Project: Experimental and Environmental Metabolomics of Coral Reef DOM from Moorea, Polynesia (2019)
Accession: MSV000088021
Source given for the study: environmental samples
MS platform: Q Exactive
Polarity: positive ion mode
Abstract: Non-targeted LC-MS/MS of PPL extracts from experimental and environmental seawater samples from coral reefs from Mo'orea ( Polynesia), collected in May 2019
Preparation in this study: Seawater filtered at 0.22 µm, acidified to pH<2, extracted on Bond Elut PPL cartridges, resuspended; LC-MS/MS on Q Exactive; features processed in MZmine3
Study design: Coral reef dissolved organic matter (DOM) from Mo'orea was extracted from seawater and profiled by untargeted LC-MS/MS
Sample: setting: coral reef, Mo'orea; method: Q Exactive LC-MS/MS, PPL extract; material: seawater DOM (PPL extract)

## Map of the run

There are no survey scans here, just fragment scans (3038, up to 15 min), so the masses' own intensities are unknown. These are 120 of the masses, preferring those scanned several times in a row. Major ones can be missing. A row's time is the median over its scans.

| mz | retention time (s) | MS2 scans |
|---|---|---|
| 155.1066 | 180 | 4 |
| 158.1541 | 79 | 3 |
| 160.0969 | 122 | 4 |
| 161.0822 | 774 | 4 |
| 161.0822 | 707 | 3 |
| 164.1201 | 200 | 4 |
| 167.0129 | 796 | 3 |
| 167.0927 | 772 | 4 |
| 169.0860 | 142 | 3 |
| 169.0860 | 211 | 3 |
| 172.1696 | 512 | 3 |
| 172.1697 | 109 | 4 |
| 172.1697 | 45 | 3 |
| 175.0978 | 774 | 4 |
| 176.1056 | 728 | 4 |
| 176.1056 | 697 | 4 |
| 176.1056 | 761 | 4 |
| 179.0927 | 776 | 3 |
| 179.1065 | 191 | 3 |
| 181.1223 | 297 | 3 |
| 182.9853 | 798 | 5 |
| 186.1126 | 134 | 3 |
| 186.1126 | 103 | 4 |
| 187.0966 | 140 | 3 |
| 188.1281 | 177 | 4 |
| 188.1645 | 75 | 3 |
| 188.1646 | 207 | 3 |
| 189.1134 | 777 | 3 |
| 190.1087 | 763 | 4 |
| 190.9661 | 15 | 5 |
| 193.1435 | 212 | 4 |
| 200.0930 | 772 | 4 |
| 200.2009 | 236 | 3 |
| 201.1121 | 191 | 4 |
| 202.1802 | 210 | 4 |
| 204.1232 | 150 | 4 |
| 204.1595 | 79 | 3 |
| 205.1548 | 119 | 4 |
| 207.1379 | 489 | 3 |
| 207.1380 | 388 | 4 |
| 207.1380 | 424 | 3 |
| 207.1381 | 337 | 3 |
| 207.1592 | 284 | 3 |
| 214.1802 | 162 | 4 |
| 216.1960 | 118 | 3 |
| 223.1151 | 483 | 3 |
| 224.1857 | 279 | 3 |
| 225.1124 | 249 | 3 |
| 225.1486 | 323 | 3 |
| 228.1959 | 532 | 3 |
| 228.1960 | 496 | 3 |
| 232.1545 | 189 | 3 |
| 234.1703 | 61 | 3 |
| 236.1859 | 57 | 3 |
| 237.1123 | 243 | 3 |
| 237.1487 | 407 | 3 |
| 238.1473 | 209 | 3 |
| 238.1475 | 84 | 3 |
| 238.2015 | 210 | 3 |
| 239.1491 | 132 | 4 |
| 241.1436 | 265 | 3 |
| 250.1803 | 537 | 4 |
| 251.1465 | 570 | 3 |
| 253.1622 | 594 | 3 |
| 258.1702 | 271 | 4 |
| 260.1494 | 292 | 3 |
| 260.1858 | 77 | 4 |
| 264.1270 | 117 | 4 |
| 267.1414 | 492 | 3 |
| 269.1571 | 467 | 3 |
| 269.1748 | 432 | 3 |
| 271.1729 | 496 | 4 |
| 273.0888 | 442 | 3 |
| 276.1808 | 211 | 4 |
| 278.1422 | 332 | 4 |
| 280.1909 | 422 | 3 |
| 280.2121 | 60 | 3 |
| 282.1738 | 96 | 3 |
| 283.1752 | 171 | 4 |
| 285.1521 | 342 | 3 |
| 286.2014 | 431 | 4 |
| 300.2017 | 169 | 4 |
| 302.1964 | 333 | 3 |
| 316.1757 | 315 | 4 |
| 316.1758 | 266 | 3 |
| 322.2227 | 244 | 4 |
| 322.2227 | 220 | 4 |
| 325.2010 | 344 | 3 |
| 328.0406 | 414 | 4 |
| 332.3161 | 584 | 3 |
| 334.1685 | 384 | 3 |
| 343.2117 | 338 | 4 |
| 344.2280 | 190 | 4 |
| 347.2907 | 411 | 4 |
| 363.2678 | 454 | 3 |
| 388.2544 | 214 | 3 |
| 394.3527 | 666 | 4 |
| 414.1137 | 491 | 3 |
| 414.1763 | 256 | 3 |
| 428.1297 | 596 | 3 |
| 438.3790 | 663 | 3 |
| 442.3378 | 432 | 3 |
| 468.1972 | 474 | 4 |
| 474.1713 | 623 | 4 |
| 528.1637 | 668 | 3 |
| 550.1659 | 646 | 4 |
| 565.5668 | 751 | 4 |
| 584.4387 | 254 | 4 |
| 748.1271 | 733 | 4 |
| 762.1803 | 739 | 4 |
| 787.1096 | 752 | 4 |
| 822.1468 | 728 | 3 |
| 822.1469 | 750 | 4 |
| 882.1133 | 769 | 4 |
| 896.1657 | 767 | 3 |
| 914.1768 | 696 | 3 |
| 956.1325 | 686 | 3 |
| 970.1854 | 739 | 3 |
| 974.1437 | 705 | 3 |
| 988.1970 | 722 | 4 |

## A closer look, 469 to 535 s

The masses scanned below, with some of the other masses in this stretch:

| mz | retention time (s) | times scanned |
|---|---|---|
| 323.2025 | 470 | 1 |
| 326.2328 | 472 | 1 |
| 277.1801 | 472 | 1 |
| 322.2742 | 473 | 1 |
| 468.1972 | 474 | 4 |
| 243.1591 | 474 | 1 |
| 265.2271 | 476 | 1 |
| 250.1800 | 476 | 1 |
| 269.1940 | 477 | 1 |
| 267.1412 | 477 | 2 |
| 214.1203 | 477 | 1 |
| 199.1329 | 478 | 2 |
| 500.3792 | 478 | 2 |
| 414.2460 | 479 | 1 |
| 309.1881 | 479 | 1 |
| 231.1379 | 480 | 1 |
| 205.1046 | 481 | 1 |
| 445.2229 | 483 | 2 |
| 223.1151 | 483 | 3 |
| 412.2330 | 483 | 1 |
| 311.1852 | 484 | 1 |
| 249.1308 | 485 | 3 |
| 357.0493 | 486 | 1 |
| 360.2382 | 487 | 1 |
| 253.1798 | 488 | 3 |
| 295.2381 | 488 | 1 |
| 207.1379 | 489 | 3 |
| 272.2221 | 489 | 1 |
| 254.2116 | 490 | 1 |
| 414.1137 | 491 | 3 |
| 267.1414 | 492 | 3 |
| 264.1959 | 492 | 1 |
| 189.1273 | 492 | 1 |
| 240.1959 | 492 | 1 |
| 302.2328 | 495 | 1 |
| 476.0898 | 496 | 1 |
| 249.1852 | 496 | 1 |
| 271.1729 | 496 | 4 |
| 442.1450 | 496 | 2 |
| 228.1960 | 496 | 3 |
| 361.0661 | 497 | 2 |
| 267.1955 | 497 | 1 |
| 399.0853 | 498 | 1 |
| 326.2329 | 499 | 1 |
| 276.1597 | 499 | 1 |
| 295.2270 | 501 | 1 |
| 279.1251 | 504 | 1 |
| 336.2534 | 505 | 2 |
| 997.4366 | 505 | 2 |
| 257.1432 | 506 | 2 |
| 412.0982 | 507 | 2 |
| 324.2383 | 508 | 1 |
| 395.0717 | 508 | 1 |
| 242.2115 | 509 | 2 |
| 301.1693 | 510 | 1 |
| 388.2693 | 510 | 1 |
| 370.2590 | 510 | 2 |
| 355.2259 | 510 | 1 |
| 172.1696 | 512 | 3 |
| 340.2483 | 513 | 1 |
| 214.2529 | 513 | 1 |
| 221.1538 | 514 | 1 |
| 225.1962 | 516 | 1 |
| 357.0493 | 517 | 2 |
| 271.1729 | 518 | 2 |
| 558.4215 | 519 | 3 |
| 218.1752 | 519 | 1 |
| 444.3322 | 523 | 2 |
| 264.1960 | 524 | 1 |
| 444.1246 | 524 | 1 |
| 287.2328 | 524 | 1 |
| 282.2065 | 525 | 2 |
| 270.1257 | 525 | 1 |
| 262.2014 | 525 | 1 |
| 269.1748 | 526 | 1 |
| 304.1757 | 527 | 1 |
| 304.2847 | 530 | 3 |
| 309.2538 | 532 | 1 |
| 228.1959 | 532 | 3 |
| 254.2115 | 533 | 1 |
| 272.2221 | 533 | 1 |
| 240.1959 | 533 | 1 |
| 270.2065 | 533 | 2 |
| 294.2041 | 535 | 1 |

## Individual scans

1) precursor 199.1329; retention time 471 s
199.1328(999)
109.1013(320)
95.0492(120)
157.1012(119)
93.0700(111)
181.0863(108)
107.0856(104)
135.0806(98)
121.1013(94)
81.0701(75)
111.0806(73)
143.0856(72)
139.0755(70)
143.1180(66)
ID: Likely formula C11H18O3 ([M+H]+, ion C11H19O3+). Estimated probability 0.88.
Peak assignments:
- m/z 81.0701 C6H9+
- m/z 93.0700 C7H9+
- m/z 95.0492 C6H7O+
- m/z 107.0856 C8H11+ loss of C3H8O3
- m/z 109.1013 C8H13+ loss of C3H6O3
- m/z 111.0806 C7H11O+ loss of C4H8O2
- m/z 135.0806 C9H11O+
- m/z 139.0755 C8H11O2+ loss of C3H8O
- m/z 199.1328 C11H19O3+ (precursor)

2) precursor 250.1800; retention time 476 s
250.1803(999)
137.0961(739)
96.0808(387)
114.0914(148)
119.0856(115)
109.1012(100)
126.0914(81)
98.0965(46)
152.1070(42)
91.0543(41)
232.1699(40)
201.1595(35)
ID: Ion formula C15H24NO2+; adduct and structure open. Estimated probability 1.00.
Peak assignments:
- m/z 91.0543 C7H7+
- m/z 96.0808 C6H10N+
- m/z 98.0965 C6H12N+
- m/z 109.1012 C8H13+
- m/z 114.0914 C6H12NO+
- m/z 119.0856 C9H11+
- m/z 126.0914 C7H12NO+
- m/z 137.0961 C9H13O+
- m/z 152.1070 C9H14NO+ loss of C6H10O
- m/z 232.1699 C15H22NO+ loss of H2O
- m/z 250.1803 C15H24NO2+ (precursor)

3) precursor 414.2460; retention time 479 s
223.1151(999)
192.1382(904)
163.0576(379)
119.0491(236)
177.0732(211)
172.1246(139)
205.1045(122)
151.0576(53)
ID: Formula C25H35NO2S ([M+H]+), rings plus double bonds: 9. No structure assigned.
Peak assignments:
- m/z 119.0491 C8H7O+
- m/z 151.0576 C9H11S+
- m/z 163.0576 C10H11S+
- m/z 172.1246 C13H16+•
- m/z 177.0732 C11H13S+
- m/z 192.1382 C12H18NO+
- m/z 205.1045 C13H17S+
- m/z 223.1151 C13H19OS+

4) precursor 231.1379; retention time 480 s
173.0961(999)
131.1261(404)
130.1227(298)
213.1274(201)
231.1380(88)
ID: Ion formula C15H19O2+; adduct and structure open. Estimated probability 1.00.
Peak assignments:
- m/z 173.0961 C12H13O+ loss of C3H6O
- m/z 213.1274 C15H17O+ loss of H2O
- m/z 231.1380 C15H19O2+ (precursor)

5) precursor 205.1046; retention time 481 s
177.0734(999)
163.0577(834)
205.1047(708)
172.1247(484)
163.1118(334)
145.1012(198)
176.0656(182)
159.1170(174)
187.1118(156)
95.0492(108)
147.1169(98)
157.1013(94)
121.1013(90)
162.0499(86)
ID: Ion formula C13H17S+; adduct and structure open. Estimated probability 0.99.
Peak assignments:
- m/z 145.1012 C11H13+ loss of C2H4S
- m/z 147.1169 C11H15+ loss of C2H2S
- m/z 157.1013 C12H13+ loss of CH4S
- m/z 159.1170 C12H15+ loss of CH2S
- m/z 163.0577 C10H11S+ loss of C3H6
- m/z 172.1247 C13H16+•
- m/z 176.0656 C11H12S+•
- m/z 177.0734 C11H13S+ loss of C2H4
- m/z 205.1047 C13H17S+ (precursor)

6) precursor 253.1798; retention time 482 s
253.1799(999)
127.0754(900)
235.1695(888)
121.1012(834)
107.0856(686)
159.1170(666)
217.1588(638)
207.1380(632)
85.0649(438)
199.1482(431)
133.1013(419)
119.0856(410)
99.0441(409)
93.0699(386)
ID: Likely formula C15H24O3 ([M+H]+, ion C15H25O3+). Estimated probability 0.96.
Peak assignments:
- m/z 85.0649 C5H9O+
- m/z 93.0699 C7H9+
- m/z 99.0441 C5H7O2+
- m/z 107.0856 C8H11+
- m/z 119.0856 C9H11+
- m/z 127.0754 C7H11O2+
- m/z 159.1170 C12H15+
- m/z 199.1482 C15H19+ loss of 3 H2O
- m/z 207.1380 C13H19O2+ loss of C2H6O
- m/z 217.1588 C15H21O+ loss of 2 H2O
- m/z 235.1695 C15H23O2+ loss of H2O
- m/z 253.1799 C15H25O3+ (precursor)

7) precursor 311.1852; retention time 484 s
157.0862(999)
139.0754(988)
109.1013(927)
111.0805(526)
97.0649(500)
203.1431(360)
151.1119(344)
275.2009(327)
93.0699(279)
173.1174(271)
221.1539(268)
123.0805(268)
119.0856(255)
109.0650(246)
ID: Ion formula C17H27O5+; adduct and structure open. Estimated probability 0.99.
Peak assignments:
- m/z 93.0699 C7H9+
- m/z 97.0649 C6H9O+
- m/z 109.0650 C7H9O+
- m/z 109.1013 C8H13+
- m/z 111.0805 C7H11O+
- m/z 119.0856 C9H11+
- m/z 139.0754 C8H11O2+
- m/z 151.1119 C10H15O+
- m/z 157.0862 C8H13O3+
- m/z 173.1174 C9H17O3+
- m/z 203.1431 C14H19O+
- m/z 221.1539 C14H21O2+ loss of C3H6O3

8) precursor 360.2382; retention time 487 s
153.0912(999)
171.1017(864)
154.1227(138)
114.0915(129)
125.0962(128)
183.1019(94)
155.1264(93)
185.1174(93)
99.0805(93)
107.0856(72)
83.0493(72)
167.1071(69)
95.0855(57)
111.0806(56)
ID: Ion formula C18H34NO6+; adduct and structure open. Another ion of the same compound would help confirm this. Estimated probability 0.96.
Peak assignments:
- m/z 83.0493 C5H7O+
- m/z 95.0855 C7H11+
- m/z 99.0805 C6H11O+
- m/z 107.0856 C8H11+
- m/z 111.0806 C7H11O+
- m/z 114.0915 C6H12NO+
- m/z 125.0962 C8H13O+
- m/z 153.0912 C9H13O2+
- m/z 154.1227 C9H16NO+
- m/z 167.1071 C10H15O2+
- m/z 171.1017 C9H15O3+
- m/z 183.1019 C10H15O3+
- m/z 185.1174 C10H17O3+

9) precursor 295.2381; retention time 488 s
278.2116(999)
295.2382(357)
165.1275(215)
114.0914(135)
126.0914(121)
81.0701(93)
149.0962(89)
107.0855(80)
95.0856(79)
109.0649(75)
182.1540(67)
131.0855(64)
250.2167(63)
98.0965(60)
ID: Ion formula C17H31N2O2+; adduct and structure open. Estimated probability 0.99.
Peak assignments:
- m/z 81.0701 C6H9+
- m/z 95.0856 C7H11+
- m/z 98.0965 C6H12N+
- m/z 107.0855 C8H11+
- m/z 109.0649 C7H9O+
- m/z 114.0914 C6H12NO+
- m/z 126.0914 C7H12NO+
- m/z 131.0855 C10H11+
- m/z 149.0962 C10H13O+
- m/z 165.1275 C11H17O+
- m/z 182.1540 C11H20NO+
- m/z 250.2167 C16H28NO+ loss of CH3NO
- m/z 278.2116 C17H28NO2+ loss of NH3
- m/z 295.2382 C17H31N2O2+ (precursor)

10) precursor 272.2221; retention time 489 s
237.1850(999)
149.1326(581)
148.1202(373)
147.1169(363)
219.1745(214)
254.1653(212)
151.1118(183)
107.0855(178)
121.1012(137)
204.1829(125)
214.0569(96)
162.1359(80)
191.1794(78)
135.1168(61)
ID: Likely formula C15H26O3 ([M+NH4]+, ion C15H30NO3+). Estimated probability 0.99.
Peak assignments:
- m/z 107.0855 C8H11+
- m/z 135.1168 C10H15+
- m/z 147.1169 C11H15+
- m/z 149.1326 C11H17+
- m/z 191.1794 C14H23+
- m/z 219.1745 C15H23O+ loss of 2 H2O + NH3
- m/z 237.1850 C15H25O2+ loss of H2O + NH3

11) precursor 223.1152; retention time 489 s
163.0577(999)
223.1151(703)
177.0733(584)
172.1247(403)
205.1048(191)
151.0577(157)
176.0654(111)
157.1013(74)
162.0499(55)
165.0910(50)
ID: Ion formula C13H19OS+; adduct and structure open. Estimated probability 1.00. Class: Thiophenols.
Peak assignments:
- m/z 151.0577 C9H11S+ loss of C4H8O
- m/z 157.1013 C12H13+
- m/z 163.0577 C10H11S+ loss of C3H8O
- m/z 172.1247 C13H16+•
- m/z 176.0654 C11H12S+•
- m/z 177.0733 C11H13S+ loss of C2H6O
- m/z 205.1048 C13H17S+ loss of H2O
- m/z 223.1151 C13H19OS+ (precursor)

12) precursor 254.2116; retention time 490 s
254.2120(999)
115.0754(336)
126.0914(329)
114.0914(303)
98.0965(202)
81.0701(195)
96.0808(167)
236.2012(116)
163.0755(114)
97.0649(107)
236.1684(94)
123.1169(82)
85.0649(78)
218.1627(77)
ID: Ion formula C15H28NO2+; adduct and structure open. Estimated probability 1.00.
Peak assignments:
- m/z 81.0701 C6H9+
- m/z 85.0649 C5H9O+
- m/z 96.0808 C6H10N+
- m/z 97.0649 C6H9O+
- m/z 98.0965 C6H12N+
- m/z 114.0914 C6H12NO+
- m/z 115.0754 C6H11O2+
- m/z 123.1169 C9H15+
- m/z 126.0914 C7H12NO+
- m/z 236.2012 C15H26NO+ loss of H2O
- m/z 254.2120 C15H28NO2+ (precursor)

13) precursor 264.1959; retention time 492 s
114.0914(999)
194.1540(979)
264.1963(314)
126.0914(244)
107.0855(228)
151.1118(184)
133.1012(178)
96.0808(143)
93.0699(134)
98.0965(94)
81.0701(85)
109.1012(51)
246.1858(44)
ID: Ion formula C16H26NO2+; adduct and structure open. Estimated probability 1.00.
Peak assignments:
- m/z 81.0701 C6H9+
- m/z 93.0699 C7H9+
- m/z 96.0808 C6H10N+
- m/z 98.0965 C6H12N+
- m/z 107.0855 C8H11+
- m/z 109.1012 C8H13+
- m/z 114.0914 C6H12NO+
- m/z 126.0914 C7H12NO+
- m/z 151.1118 C10H15O+
- m/z 194.1540 C12H20NO+ loss of C4H6O
- m/z 246.1858 C16H24NO+ loss of H2O
- m/z 264.1963 C16H26NO2+ (precursor)

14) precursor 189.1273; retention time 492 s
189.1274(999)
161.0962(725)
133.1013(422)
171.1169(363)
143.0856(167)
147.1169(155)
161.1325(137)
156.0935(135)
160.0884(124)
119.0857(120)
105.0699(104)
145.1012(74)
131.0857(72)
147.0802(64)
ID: Ion formula C13H17O+; adduct and structure open. Estimated probability 1.00.
Peak assignments:
- m/z 105.0699 C8H9+ loss of C5H8O
- m/z 119.0857 C9H11+ loss of C4H6O
- m/z 131.0857 C10H11+ loss of C3H6O
- m/z 143.0856 C11H11+ loss of C2H6O
- m/z 145.1012 C11H13+ loss of C2H4O
- m/z 147.0802 C10H11O+ loss of C3H6
- m/z 147.1169 C11H15+ loss of C2H2O
- m/z 156.0935 C12H12+•
- m/z 160.0884 C11H12O+•
- m/z 161.0962 C11H13O+ loss of C2H4
- m/z 161.1325 C12H17+ loss of CO
- m/z 171.1169 C13H15+ loss of H2O
- m/z 189.1274 C13H17O+ (precursor)

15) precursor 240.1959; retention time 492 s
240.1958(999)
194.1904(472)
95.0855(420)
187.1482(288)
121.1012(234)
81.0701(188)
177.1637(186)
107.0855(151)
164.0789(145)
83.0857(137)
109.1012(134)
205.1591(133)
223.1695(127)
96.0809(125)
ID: Ion formula C14H26NO2+; adduct and structure open. Estimated probability 1.00.
Peak assignments:
- m/z 81.0701 C6H9+
- m/z 83.0857 C6H11+
- m/z 95.0855 C7H11+
- m/z 96.0809 C6H10N+
- m/z 107.0855 C8H11+
- m/z 109.1012 C8H13+
- m/z 177.1637 C13H21+ loss of CH5NO2
- m/z 187.1482 C14H19+ loss of 2 H2O + NH3
- m/z 194.1904 C13H24N+ loss of CH2O2
- m/z 205.1591 C14H21O+ loss of H2O + NH3
- m/z 223.1695 C14H23O2+ loss of NH3
- m/z 240.1958 C14H26NO2+ (precursor)
Possible structures (probability):
- 14-amino-14-oxotetradecanoic acid, NC(=O)CCCCCCCCCCCCC(=O)O as [M+H-H2O]+ (in silico) (0.11)
- azacyclopentadecane-2,15-dione, O=C1CCCCCCCCCCCCC(=O)N1 as [M+H]+ (0.09)
- 13-cyanotridecanoic acid, N#CCCCCCCCCCCCCC(=O)O as [M+H]+ (0.05)
- none of these (0.75)

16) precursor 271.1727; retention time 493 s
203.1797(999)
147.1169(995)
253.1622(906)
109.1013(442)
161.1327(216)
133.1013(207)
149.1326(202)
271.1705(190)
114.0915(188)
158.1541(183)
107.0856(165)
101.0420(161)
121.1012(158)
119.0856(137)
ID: Ion formula C15H27O2S+; adduct and structure open. Estimated probability 0.91.
Peak assignments:
- m/z 101.0420 C5H9S+
- m/z 107.0856 C8H11+
- m/z 109.1013 C8H13+
- m/z 119.0856 C9H11+
- m/z 147.1169 C11H15+
- m/z 149.1326 C11H17+
- m/z 161.1327 C12H17+
- m/z 203.1797 C15H23+
- m/z 253.1622 C15H25OS+ loss of H2O
- m/z 271.1705 C15H27O2S+ (precursor)

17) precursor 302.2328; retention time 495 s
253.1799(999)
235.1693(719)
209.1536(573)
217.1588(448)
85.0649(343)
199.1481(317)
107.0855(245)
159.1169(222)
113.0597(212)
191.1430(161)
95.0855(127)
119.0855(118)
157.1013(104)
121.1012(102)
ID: Ion formula C16H32NO4+; adduct and structure open. Estimated probability 0.99.
Peak assignments:
- m/z 85.0649 C5H9O+
- m/z 95.0855 C7H11+
- m/z 107.0855 C8H11+
- m/z 113.0597 C6H9O2+
- m/z 119.0855 C9H11+
- m/z 157.1013 C12H13+
- m/z 159.1169 C12H15+
- m/z 191.1430 C13H19O+
- m/z 199.1481 C15H19+
- m/z 209.1536 C13H21O2+
- m/z 217.1588 C15H21O+
- m/z 235.1693 C15H23O2+
- m/z 253.1799 C15H25O3+

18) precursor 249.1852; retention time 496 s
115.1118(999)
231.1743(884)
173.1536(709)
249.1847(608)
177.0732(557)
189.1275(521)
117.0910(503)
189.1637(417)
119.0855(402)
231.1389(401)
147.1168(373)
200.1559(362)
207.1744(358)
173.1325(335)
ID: Ion formula C16H25O2+; adduct and structure open. Estimated probability 1.00.
Peak assignments:
- m/z 115.1118 C7H15O+
- m/z 117.0910 C6H13O2+
- m/z 119.0855 C9H11+
- m/z 147.1168 C11H15+
- m/z 173.1325 C13H17+ loss of C3H8O2
- m/z 173.1536 C10H21O2+ loss of C6H4
- m/z 189.1275 C13H17O+ loss of C3H8O
- m/z 189.1637 C14H21+ loss of C2H4O2
- m/z 200.1559 C15H20+•
- m/z 207.1744 C14H23O+ loss of C2H2O
- m/z 231.1743 C16H23O+ loss of H2O
- m/z 249.1847 C16H25O2+ (precursor)

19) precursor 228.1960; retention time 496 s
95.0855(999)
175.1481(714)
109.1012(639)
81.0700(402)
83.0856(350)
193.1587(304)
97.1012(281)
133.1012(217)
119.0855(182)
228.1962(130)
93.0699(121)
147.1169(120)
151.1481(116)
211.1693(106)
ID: Ion formula C13H26NO2+; adduct and structure open. Estimated probability 1.00. Class: Fatty Acyls.
Peak assignments:
- m/z 81.0700 C6H9+
- m/z 83.0856 C6H11+
- m/z 93.0699 C7H9+
- m/z 95.0855 C7H11+
- m/z 97.1012 C7H13+
- m/z 109.1012 C8H13+
- m/z 119.0855 C9H11+
- m/z 147.1169 C11H15+
- m/z 151.1481 C11H19+ loss of C2H7NO2
- m/z 175.1481 C13H19+ loss of 2 H2O + NH3
- m/z 193.1587 C13H21O+ loss of H2O + NH3
- m/z 211.1693 C13H23O2+ loss of NH3
- m/z 228.1962 C13H26NO2+ (precursor)

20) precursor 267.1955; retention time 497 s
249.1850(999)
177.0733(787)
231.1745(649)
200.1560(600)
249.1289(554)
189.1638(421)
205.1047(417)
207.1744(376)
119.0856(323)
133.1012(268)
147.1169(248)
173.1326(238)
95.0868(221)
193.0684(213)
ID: Ion formula C16H27O3+; adduct and structure open. Estimated probability 1.00.
Peak assignments:
- m/z 119.0856 C9H11+
- m/z 147.1169 C11H15+
- m/z 173.1326 C13H17+
- m/z 189.1638 C14H21+ loss of C2H6O3
- m/z 200.1560 C15H20+•
- m/z 207.1744 C14H23O+ loss of C2H4O2
- m/z 231.1745 C16H23O+ loss of 2 H2O
- m/z 249.1850 C16H25O2+ loss of H2O

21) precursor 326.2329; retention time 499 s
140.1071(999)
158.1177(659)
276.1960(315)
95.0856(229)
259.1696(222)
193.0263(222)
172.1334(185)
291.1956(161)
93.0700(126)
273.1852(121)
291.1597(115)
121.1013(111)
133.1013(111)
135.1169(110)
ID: Ion formula C18H32NO4+; adduct and structure open. Estimated probability 1.00.
Peak assignments:
- m/z 93.0700 C7H9+
- m/z 95.0856 C7H11+
- m/z 135.1169 C10H15+
- m/z 140.1071 C8H14NO+
- m/z 158.1177 C8H16NO2+
- m/z 172.1334 C9H18NO2+
- m/z 259.1696 C17H23O2+
- m/z 273.1852 C18H25O2+ loss of 2 H2O + NH3
- m/z 276.1960 C17H26NO2+
- m/z 291.1956 C18H27O3+ loss of H2O + NH3

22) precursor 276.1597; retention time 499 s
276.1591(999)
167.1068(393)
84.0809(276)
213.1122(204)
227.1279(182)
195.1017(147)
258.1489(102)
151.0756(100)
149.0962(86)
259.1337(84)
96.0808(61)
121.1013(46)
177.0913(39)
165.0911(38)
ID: Likely formula C16H21NO3 ([M+H]+, ion C16H22NO3+). Estimated probability 0.98.
Peak assignments:
- m/z 84.0809 C5H10N+
- m/z 96.0808 C6H10N+
- m/z 149.0962 C10H13O+
- m/z 151.0756 C9H11O2+
- m/z 165.0911 C10H13O2+
- m/z 167.1068 C10H15O2+
- m/z 177.0913 C11H13O2+ loss of C5H9NO
- m/z 195.1017 C11H15O3+ loss of C5H7N
- m/z 258.1489 C16H20NO2+ loss of H2O
- m/z 259.1337 C16H19O3+ loss of NH3
- m/z 276.1591 C16H22NO3+ (precursor)

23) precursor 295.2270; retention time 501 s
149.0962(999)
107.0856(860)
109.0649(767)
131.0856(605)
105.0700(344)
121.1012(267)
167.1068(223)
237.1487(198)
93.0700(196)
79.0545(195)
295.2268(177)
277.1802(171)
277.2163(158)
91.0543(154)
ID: Ion formula C18H31O3+; adduct and structure open. Estimated probability 1.00.
Peak assignments:
- m/z 79.0545 C6H7+
- m/z 91.0543 C7H7+
- m/z 93.0700 C7H9+
- m/z 105.0700 C8H9+
- m/z 107.0856 C8H11+
- m/z 109.0649 C7H9O+
- m/z 131.0856 C10H11+
- m/z 149.0962 C10H13O+
- m/z 167.1068 C10H15O2+
- m/z 237.1487 C14H21O3+ loss of C4H10
- m/z 277.2163 C18H29O2+ loss of H2O
- m/z 295.2268 C18H31O3+ (precursor)

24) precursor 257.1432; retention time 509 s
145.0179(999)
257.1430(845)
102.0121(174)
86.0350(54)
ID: Likely formula C11H20N4OS ([M+H]+, ion C11H21N4OS+). Estimated probability 0.92.

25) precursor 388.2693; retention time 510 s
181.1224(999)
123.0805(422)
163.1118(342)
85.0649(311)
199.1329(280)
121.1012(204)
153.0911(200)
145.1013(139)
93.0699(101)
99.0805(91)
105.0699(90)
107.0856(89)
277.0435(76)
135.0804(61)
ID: Likely formula C20H34O6 ([M+NH4]+, ion C20H38NO6+). Estimated probability 0.90.
Peak assignments:
- m/z 85.0649 C5H9O+
- m/z 93.0699 C7H9+
- m/z 99.0805 C6H11O+
- m/z 105.0699 C8H9+
- m/z 107.0856 C8H11+
- m/z 135.0804 C9H11O+
- m/z 145.1013 C11H13+
- m/z 153.0911 C9H13O2+
- m/z 163.1118 C11H15O+
- m/z 181.1224 C11H17O2+
- m/z 199.1329 C11H19O3+

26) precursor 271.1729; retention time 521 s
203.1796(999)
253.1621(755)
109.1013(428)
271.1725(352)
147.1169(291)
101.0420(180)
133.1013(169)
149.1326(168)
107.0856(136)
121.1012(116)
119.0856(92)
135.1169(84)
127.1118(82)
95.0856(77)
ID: Ion formula C15H27O2S+; adduct and structure open. Estimated probability 0.91.
Peak assignments:
- m/z 95.0856 C7H11+
- m/z 101.0420 C5H9S+
- m/z 107.0856 C8H11+
- m/z 109.1013 C8H13+
- m/z 119.0856 C9H11+
- m/z 127.1118 C8H15O+
- m/z 135.1169 C10H15+
- m/z 147.1169 C11H15+
- m/z 149.1326 C11H17+
- m/z 203.1796 C15H23+
- m/z 253.1621 C15H25OS+ loss of H2O
- m/z 271.1725 C15H27O2S+ (precursor)

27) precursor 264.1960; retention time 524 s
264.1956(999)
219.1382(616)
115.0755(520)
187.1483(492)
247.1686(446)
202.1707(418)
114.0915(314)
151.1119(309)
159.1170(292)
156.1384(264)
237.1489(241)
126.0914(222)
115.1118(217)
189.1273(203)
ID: Ion formula C16H26NO2+; adduct and structure open. Estimated probability 0.98.
Peak assignments:
- m/z 114.0915 C6H12NO+
- m/z 115.0755 C6H11O2+
- m/z 115.1118 C7H15O+
- m/z 126.0914 C7H12NO+
- m/z 151.1119 C10H15O+
- m/z 156.1384 C9H18NO+
- m/z 159.1170 C12H15+
- m/z 187.1483 C14H19+ loss of C2H7NO2
- m/z 189.1273 C13H17O+ loss of C3H9NO
- m/z 219.1382 C14H19O2+ loss of C2H7N
- m/z 247.1686 C16H23O2+ loss of NH3
- m/z 264.1956 C16H26NO2+ (precursor)

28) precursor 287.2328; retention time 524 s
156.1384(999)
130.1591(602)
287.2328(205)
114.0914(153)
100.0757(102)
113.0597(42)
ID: Likely formula C15H30N2O3 ([M+H]+, ion C15H31N2O3+). Estimated probability 0.99.
Peak assignments:
- m/z 100.0757 C5H10NO+
- m/z 113.0597 C6H9O2+
- m/z 114.0914 C6H12NO+
- m/z 130.1591 C8H20N+
- m/z 156.1384 C9H18NO+
- m/z 287.2328 C15H31N2O3+ (precursor)

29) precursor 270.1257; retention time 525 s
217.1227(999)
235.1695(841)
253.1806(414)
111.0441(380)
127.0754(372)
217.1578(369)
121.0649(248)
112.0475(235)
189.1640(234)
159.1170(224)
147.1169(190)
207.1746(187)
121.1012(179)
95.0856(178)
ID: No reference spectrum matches. Formula: undetermined. By mass alone: 159.1170 C12H15+, 147.1169 C11H15+, 127.0754 C7H11O2+, 121.0649 C8H9O+, 111.0441 C6H7O2+, 95.0856 C7H11+.

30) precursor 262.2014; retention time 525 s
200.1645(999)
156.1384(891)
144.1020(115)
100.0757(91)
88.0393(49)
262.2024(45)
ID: Ion formula C13H28NO4+; adduct and structure open. Estimated probability 0.99. Class: Carboxylic acids and derivatives.
Peak assignments:
- m/z 88.0393 C3H6NO2+
- m/z 100.0757 C5H10NO+
- m/z 144.1020 C7H14NO2+
- m/z 156.1384 C9H18NO+
- m/z 200.1645 C11H22NO2+ loss of C2H6O2
- m/z 262.2024 C13H28NO4+ (precursor)

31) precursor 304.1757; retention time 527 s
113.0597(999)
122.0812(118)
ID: Likely formula C14H22O6 ([M+NH4]+, ion C14H26NO6+). Estimated probability 0.97. Class: Carboxylic acids and derivatives.
Peak assignments:
- m/z 113.0597 C6H9O2+
Possible structures for C14H22O6 [M+NH4]+ (probability):
- C=C(C)C(=O)OCCOCCOCCOC(=O)C(=C)C (0.42)
- none of these (0.58)

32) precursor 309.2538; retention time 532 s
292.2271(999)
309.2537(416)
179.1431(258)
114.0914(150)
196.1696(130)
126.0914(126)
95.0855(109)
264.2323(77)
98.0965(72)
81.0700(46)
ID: Ion formula C18H33N2O2+; adduct and structure open. Estimated probability 0.98.
Peak assignments:
- m/z 81.0700 C6H9+
- m/z 95.0855 C7H11+
- m/z 98.0965 C6H12N+
- m/z 114.0914 C6H12NO+
- m/z 126.0914 C7H12NO+
- m/z 179.1431 C12H19O+
- m/z 196.1696 C12H22NO+
- m/z 264.2323 C17H30NO+ loss of CH3NO
- m/z 292.2271 C18H30NO2+ loss of NH3
- m/z 309.2537 C18H33N2O2+ (precursor)

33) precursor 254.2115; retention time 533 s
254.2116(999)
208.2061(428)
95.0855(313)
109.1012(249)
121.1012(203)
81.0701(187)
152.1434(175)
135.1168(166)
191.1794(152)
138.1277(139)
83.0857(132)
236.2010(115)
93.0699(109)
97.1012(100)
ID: Ion formula C15H28NO2+; adduct and structure open. Estimated probability 0.99.
Peak assignments:
- m/z 81.0701 C6H9+
- m/z 83.0857 C6H11+
- m/z 93.0699 C7H9+
- m/z 95.0855 C7H11+
- m/z 97.1012 C7H13+
- m/z 109.1012 C8H13+
- m/z 135.1168 C10H15+
- m/z 138.1277 C9H16N+
- m/z 152.1434 C10H18N+
- m/z 191.1794 C14H23+ loss of CH5NO2
- m/z 208.2061 C14H26N+ loss of CH2O2
- m/z 236.2010 C15H26NO+ loss of H2O
- m/z 254.2116 C15H28NO2+ (precursor)

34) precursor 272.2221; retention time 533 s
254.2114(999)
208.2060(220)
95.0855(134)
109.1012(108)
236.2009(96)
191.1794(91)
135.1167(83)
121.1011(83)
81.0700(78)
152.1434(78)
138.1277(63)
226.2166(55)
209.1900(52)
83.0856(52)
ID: Likely formula C15H29NO3 ([M+H]+, ion C15H30NO3+). Estimated probability 0.98.
Peak assignments:
- m/z 81.0700 C6H9+
- m/z 83.0856 C6H11+
- m/z 95.0855 C7H11+
- m/z 109.1012 C8H13+
- m/z 135.1167 C10H15+
- m/z 138.1277 C9H16N+
- m/z 152.1434 C10H18N+
- m/z 191.1794 C14H23+
- m/z 208.2060 C14H26N+ loss of CH2O2 + H2O
- m/z 209.1900 C14H25O+ loss of CH5NO2
- m/z 226.2166 C14H28NO+ loss of CH2O2
- m/z 236.2009 C15H26NO+ loss of 2 H2O
- m/z 254.2114 C15H28NO2+ loss of H2O
Possible structures for C15H29NO3 [M+H]+ (probability):
- 15-amino-15-oxopentadecanoic acid, NC(=O)CCCCCCCCCCCCCC(=O)O (in silico) (0.16)
- none of these (0.84)

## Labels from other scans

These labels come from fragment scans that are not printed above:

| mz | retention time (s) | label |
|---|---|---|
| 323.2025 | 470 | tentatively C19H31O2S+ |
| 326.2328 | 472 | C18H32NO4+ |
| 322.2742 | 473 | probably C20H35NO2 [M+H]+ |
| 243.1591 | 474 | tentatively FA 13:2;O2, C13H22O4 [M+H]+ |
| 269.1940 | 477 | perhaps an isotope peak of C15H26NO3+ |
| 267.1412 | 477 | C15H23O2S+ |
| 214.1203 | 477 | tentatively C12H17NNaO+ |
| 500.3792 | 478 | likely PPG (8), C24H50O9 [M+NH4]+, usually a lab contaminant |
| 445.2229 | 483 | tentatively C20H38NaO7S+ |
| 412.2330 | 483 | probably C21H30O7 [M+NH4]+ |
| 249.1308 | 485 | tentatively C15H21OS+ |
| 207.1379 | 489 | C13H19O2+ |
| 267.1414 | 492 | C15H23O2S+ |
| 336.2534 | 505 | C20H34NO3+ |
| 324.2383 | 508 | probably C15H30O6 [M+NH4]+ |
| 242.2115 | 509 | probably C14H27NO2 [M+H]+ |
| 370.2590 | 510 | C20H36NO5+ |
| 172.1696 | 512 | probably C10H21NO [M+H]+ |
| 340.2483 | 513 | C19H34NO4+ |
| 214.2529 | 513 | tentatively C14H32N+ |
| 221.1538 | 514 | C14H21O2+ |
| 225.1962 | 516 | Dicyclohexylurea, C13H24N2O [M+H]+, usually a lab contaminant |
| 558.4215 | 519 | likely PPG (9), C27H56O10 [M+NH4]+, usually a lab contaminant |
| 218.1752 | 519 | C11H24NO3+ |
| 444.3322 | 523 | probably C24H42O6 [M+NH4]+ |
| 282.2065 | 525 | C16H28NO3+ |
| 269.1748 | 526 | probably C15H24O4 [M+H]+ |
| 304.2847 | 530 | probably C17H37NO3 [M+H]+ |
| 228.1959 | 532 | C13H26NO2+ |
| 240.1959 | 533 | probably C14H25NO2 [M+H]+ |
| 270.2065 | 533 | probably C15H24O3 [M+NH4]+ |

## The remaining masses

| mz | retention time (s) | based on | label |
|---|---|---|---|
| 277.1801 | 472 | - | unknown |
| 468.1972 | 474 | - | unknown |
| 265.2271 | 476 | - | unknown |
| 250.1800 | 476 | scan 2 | C15H24NO2+ |
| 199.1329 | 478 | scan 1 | probably C11H18O3 [M+H]+ |
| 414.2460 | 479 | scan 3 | probably C25H35NO2S [M+H]+ |
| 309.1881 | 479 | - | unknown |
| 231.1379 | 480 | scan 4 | C15H19O2+ |
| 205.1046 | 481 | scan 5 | C13H17S+ |
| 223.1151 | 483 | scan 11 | C13H19OS+ |
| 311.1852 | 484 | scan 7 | C17H27O5+ |
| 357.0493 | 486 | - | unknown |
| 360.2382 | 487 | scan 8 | probably C18H34NO6+ |
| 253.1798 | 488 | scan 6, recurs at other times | probably C15H24O3 [M+H]+ (perhaps background, or a peak's tail) |
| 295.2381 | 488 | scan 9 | C17H31N2O2+ |
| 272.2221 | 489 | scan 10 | probably C15H26O3 [M+NH4]+ |
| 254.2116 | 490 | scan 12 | C15H28NO2+ |
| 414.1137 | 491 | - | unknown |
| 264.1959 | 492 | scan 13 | C16H26NO2+ |
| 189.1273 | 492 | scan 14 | C13H17O+ |
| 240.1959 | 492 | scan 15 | C14H26NO2+ |
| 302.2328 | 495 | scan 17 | C16H32NO4+ |
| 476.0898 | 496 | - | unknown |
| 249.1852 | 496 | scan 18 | C16H25O2+ |
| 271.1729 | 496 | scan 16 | C15H27O2S+ |
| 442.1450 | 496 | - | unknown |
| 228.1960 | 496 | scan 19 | C13H26NO2+ |
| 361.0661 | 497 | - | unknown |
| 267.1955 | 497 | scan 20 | C16H27O3+ |
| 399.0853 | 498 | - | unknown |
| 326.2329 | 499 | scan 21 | C18H32NO4+ |
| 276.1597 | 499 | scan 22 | probably C16H21NO3 [M+H]+ |
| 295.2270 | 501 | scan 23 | C18H31O3+ |
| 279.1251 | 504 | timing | probably [M+Na]+ of the molecule that gives 257.1432 (C11H20N4OS) |
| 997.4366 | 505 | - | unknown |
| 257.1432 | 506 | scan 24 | probably C11H20N4OS [M+H]+ |
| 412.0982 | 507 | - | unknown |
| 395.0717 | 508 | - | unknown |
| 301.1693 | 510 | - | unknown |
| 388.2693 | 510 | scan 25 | probably C20H34O6 [M+NH4]+ |
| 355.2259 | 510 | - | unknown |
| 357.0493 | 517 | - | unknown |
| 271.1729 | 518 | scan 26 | C15H27O2S+ |
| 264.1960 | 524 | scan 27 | C16H26NO2+ |
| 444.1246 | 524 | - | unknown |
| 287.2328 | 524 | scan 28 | probably C15H30N2O3 [M+H]+ |
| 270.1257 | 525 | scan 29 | unknown |
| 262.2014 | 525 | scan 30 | C13H28NO4+ |
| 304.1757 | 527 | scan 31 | probably C14H22O6 [M+NH4]+ |
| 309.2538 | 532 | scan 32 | C18H33N2O2+ |
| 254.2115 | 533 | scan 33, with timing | probably [M+H-H2O]+ of the molecule that gives 272.2221 (C15H29NO3) |
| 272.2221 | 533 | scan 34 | probably C15H29NO3 [M+H]+ |
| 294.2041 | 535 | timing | probably [M+Na]+ of the molecule that gives 272.2221 (C15H29NO3) |

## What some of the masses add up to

- At 506 s, 2 masses probably come from one molecule, C11H20N4OS: 257.1432 [M+H]+ and 279.1251 [M+Na]+.
- At 533 s, 3 masses probably come from one molecule, C15H29NO3: 272.2221 [M+H]+, 294.2041 [M+Na]+ and 254.2115 [M+H-H2O]+.